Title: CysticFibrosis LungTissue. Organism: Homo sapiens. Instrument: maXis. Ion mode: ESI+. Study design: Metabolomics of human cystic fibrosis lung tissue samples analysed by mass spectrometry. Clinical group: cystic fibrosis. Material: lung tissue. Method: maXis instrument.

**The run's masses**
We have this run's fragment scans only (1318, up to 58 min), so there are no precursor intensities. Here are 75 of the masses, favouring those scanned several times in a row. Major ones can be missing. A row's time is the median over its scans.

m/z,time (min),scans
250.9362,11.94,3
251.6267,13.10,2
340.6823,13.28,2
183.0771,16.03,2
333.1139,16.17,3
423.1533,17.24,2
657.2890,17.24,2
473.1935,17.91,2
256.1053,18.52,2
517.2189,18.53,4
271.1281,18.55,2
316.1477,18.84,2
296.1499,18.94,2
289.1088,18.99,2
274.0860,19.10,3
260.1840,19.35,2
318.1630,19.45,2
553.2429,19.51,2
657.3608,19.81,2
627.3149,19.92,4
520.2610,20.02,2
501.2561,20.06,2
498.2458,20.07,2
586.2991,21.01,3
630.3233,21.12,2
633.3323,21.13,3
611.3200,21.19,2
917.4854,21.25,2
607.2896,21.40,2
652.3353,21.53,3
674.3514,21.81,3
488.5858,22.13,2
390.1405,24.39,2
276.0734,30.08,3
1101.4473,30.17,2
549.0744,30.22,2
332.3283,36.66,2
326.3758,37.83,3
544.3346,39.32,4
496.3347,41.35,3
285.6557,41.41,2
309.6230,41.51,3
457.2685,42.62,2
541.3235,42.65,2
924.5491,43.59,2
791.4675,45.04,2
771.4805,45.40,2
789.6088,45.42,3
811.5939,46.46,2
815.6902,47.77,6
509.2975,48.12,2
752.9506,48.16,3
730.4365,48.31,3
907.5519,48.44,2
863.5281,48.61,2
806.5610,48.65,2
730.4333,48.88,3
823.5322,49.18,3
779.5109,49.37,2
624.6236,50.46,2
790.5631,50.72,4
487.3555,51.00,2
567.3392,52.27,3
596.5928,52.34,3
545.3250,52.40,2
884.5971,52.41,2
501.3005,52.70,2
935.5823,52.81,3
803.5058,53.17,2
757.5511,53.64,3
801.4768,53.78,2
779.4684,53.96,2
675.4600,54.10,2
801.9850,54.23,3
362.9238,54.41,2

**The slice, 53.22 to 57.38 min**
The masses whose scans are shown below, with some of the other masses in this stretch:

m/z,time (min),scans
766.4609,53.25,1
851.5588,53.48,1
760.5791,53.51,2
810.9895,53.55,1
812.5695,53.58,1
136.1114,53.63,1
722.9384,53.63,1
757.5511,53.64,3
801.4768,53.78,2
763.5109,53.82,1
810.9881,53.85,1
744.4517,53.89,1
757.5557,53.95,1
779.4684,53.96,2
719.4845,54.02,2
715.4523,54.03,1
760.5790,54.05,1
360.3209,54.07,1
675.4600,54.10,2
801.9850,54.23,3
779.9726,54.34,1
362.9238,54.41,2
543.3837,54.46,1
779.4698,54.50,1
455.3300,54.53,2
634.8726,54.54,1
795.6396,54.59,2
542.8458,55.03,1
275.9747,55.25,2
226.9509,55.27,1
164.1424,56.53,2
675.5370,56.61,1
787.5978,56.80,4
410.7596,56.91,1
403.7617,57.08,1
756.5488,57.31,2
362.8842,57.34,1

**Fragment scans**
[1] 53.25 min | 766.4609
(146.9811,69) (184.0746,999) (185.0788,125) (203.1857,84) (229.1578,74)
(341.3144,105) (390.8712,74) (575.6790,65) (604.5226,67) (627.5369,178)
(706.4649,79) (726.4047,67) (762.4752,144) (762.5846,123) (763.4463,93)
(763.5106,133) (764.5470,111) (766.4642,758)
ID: Ion formula probably C41H69NO10P+. Confidence 0.56.
Peak formulas, by exact mass: 229.1578 C16H21O+; 766.4642 C41H69NO10P+ (precursor)

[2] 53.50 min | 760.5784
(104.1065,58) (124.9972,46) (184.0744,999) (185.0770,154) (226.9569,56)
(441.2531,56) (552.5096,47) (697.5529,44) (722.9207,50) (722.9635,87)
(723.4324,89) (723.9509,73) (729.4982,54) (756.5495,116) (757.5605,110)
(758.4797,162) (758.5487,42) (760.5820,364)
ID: [M+H]+ of PC 34:1, C42H82NO8P. Confidence 1.00.
Peak formulas, by exact mass: 104.1065 C5H14NO+; 697.5529 C41H78O6P+ (CH5NO2 lost); 760.5820 C42H83NO8P+ (precursor)

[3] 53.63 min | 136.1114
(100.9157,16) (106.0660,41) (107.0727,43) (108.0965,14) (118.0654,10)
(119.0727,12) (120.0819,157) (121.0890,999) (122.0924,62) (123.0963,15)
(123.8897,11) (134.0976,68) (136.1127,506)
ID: Ion formula C9H14N+; adduct and structure open. Confidence 0.92.
Peak formulas, by exact mass: 106.0660 C7H8N+ (C2H6 lost); 120.0819 C8H10N+ (CH4 lost); 136.1127 C9H14N+ (precursor)

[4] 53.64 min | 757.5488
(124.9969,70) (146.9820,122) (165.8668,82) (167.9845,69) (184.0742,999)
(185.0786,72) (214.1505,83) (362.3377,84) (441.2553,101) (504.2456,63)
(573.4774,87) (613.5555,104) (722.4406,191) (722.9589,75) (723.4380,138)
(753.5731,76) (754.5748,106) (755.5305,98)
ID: C41H78N2O8P+; most likely C41H74NO8P as [M+NH4]+. No structure assigned. Confidence 0.72.
Peak formulas, by exact mass: 124.9969 C4HN2O3+

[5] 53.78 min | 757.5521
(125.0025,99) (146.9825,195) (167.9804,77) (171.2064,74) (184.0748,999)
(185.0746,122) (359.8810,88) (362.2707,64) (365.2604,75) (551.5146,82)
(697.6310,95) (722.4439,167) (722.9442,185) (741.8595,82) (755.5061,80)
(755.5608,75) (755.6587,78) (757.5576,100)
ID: Ion formula probably C41H78N2O8P+.
Peak formulas, by exact mass: 146.9825 C4H4O4P+; 362.2707 C22H36NO3+; 757.5576 C41H78N2O8P+ (precursor)

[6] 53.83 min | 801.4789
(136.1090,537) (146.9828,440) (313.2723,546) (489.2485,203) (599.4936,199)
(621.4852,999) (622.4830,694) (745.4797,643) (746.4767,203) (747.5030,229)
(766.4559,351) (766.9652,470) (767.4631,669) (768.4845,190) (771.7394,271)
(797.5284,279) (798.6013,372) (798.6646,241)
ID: Ion formula probably C42H76KNaO8P+. This ion alone may not settle the call.

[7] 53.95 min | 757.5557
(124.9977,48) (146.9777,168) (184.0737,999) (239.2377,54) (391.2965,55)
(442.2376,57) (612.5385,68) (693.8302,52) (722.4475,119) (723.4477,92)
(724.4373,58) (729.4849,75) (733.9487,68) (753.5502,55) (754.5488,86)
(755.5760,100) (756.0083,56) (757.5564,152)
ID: Ion formula probably C41H78N2O8P+.
Peak formulas, by exact mass: 124.9977 C4HN2O3+; 184.0737 C5H15NO4P+; 239.2377 C16H31O+; 442.2376 C22H37NO6P+; 612.5385 C40H70NO3+; 757.5564 C41H78N2O8P+ (precursor)

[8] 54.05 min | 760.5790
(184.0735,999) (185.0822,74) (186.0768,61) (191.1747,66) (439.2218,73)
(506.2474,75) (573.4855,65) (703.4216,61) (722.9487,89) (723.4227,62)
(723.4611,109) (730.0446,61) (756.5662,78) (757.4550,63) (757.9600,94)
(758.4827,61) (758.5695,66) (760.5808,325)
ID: [M+H]+ of PC 34:1, C42H82NO8P. Confidence 0.97.
Peak formulas, by exact mass: 184.0735 C5H15NO4P+; 185.0822 C9H13O4+; 760.5808 C42H83NO8P+ (precursor)

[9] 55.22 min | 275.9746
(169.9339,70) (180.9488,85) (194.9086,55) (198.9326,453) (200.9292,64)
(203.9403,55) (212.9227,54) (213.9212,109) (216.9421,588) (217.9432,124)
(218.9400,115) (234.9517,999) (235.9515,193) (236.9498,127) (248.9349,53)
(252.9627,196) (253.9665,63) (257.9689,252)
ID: Reads as inorganic or metal-containing ion. Confidence 0.80.

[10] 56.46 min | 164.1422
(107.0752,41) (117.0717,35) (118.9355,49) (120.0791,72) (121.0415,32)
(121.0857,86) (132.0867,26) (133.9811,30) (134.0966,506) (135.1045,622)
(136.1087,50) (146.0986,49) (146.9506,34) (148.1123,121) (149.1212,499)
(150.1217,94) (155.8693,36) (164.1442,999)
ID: C11H18N+; most likely C11H17N as [M+H]+. No structure assigned. Confidence 0.97.
Peak formulas, by exact mass: 120.0791 C8H10N+ (C3H8 lost); 134.0966 C9H12N+ (C2H6 lost); 148.1123 C10H14N+ (CH4 lost); 164.1442 C11H18N+ (precursor)

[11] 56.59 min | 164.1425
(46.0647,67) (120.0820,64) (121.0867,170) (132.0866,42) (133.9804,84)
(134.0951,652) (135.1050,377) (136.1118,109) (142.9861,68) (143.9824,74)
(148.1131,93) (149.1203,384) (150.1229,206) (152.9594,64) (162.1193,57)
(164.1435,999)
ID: C11H18N+; most likely C11H17N as [M+H]+. No structure assigned. Confidence 0.94.
Peak formulas, by exact mass: 46.0647 C2H8N+ (C9H10 lost); 120.0820 C8H10N+ (C3H8 lost); 134.0951 C9H12N+ (C2H6 lost); 136.1118 C9H14N+ (C2H4 lost); 148.1131 C10H14N+ (CH4 lost); 164.1435 C11H18N+ (precursor)

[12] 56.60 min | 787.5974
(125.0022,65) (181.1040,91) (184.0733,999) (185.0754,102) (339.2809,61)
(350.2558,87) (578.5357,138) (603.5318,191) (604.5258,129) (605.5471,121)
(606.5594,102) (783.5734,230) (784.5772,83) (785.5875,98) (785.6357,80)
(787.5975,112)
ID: Ion formula probably C43H84N2O8P+.
Peak formulas, by exact mass: 184.0733 C5H15NO4P+; 578.5357 C40H68NO+; 787.5975 C43H84N2O8P+ (precursor)

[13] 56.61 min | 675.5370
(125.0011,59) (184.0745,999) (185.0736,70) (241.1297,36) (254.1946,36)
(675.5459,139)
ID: C37H76N2O6P+; most likely C37H75N2O6P as [M+H]+. No structure assigned. Confidence 0.98. Class: Sphingolipids.
Peak formulas, by exact mass: 125.0011 C2H6O4P+; 675.5459 C37H76N2O6P+ (precursor)

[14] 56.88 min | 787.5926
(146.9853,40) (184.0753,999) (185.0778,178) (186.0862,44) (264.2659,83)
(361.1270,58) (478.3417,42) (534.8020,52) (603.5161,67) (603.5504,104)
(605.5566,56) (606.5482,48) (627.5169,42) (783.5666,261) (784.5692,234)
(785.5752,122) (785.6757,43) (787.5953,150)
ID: C43H84N2O8P+; most likely C43H80NO8P as [M+NH4]+. No structure assigned. Confidence 0.93.
Peak formulas, by exact mass: 146.9853 C4H4O4P+; 264.2659 C18H34N+; 606.5482 C38H72NO4+ (C5H12NO4P lost); 787.5953 C43H84N2O8P+ (precursor)

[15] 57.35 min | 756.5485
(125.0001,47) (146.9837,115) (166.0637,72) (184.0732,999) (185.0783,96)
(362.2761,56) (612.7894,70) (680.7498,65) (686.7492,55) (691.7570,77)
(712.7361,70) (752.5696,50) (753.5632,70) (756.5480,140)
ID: C42H79NO8P+; most likely C42H78NO8P as [M+H]+. No structure assigned. Confidence 0.93. Class: Glycerophospholipids.
Peak formulas, by exact mass: 125.0001 C2H6O4P+; 146.9837 C4H4O4P+; 184.0732 C5H15NO4P+; 756.5480 C42H79NO8P+ (precursor)

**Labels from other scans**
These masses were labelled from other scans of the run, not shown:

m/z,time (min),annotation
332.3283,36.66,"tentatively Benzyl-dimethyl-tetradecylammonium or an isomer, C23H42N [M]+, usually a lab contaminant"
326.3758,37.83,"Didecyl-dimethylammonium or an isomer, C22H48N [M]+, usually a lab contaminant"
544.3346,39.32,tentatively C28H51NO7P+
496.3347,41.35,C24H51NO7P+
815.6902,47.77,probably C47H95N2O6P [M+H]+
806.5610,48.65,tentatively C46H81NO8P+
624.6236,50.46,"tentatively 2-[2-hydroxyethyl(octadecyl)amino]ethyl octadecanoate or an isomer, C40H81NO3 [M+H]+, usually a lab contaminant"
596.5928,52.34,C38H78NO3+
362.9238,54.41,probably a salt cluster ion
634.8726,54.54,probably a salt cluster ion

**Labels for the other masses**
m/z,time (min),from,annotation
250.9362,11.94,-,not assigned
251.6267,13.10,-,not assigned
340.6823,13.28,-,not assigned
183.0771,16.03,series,"probably a PEG-type polymer or detergent, one of a series with steps of C2H4O"
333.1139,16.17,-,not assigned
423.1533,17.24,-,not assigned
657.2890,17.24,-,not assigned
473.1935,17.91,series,"probably a PEG-type polymer or detergent, one of a series with steps of C2H4O"
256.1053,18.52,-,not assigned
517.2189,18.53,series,"probably a PEG-type polymer or detergent, one of a series with steps of C2H4O"
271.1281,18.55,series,"probably a PEG-type polymer or detergent, one of a series with steps of C2H4O"
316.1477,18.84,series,"probably a PEG-type polymer or detergent, one of a series with steps of C2H4O"
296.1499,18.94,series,"probably a PEG-type polymer or detergent, one of a series with steps of C2H4O"
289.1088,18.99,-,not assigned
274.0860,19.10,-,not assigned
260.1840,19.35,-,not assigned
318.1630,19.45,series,"probably a PEG-type polymer or detergent, one of a series with steps of C2H4O"
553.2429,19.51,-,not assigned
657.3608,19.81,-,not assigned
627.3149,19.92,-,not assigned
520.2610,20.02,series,"probably a PEG-type polymer or detergent, one of a series with steps of C2H4O"
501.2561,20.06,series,"probably a PEG-type polymer or detergent, one of a series with steps of C2H4O"
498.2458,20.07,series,"probably a PEG-type polymer or detergent, one of a series with steps of C2H4O"
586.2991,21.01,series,"probably a PEG-type polymer or detergent, one of a series with steps of C2H4O"
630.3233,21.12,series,"probably a PEG-type polymer or detergent, one of a series with steps of C2H4O"
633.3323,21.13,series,"probably a PEG-type polymer or detergent, one of a series with steps of C2H4O"
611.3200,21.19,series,"probably a PEG-type polymer or detergent, one of a series with steps of C2H4O"
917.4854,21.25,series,"probably a PEG-type polymer or detergent, one of a series with steps of C2H4O"
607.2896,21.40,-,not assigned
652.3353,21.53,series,"probably a PEG-type polymer or detergent, one of a series with steps of C2H4O"
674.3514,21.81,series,"probably a PEG-type polymer or detergent, one of a series with steps of C2H4O"
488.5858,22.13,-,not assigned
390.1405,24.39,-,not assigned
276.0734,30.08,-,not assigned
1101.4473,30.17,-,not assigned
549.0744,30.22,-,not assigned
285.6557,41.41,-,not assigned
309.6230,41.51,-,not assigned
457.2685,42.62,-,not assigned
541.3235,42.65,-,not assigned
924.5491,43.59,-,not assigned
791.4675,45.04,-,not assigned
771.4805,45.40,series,"probably a PEG-type polymer or detergent, one of a series with steps of C2H4O"
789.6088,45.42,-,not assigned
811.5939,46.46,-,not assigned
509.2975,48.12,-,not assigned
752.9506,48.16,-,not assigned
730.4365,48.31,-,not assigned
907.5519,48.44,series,"probably a PEG-type polymer or detergent, one of a series with steps of C2H4O"
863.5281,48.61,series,"probably a PEG-type polymer or detergent, one of a series with steps of C2H4O"
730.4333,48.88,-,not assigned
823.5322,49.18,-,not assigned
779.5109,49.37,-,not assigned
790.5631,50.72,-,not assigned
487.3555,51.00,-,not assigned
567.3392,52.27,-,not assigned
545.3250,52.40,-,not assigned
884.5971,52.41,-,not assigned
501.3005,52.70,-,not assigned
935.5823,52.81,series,"probably a PEG-type polymer or detergent, one of a series with steps of C2H4O"
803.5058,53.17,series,"probably a PEG-type polymer or detergent, one of a series with steps of C2H4O"
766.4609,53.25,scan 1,tentatively C41H69NO10P+
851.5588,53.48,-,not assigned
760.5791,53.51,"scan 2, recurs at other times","PC 34:1, C42H82NO8P [M+H]+ (perhaps background, or a peak's tail)"
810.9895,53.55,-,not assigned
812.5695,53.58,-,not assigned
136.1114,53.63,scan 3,C9H14N+
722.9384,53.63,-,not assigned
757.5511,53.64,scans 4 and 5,probably C41H74NO8P [M+NH4]+
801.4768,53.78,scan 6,tentatively C42H76KNaO8P+
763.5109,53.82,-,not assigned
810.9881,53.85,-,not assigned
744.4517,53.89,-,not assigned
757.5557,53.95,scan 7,tentatively C41H78N2O8P+
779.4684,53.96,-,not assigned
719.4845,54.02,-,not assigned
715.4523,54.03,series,"probably a PEG-type polymer or detergent, one of a series with steps of C2H4O"
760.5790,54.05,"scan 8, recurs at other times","PC 34:1, C42H82NO8P [M+H]+ (perhaps background, or a peak's tail)"
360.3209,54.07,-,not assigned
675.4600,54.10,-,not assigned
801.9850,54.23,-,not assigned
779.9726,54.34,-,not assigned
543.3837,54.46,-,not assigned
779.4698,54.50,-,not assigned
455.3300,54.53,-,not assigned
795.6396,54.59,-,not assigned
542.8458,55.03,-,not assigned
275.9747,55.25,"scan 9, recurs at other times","probably an inorganic or metal-containing ion (perhaps background, or a peak's tail)"
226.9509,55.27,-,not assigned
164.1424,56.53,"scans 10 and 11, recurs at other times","probably C11H17N [M+H]+ (perhaps background, or a peak's tail)"
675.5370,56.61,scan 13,probably C37H75N2O6P [M+H]+
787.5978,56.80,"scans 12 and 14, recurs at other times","probably C43H80NO8P [M+NH4]+ (perhaps background, or a peak's tail)"
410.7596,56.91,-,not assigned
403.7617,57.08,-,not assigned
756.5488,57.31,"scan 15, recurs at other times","probably C42H78NO8P [M+H]+ (perhaps background, or a peak's tail)"
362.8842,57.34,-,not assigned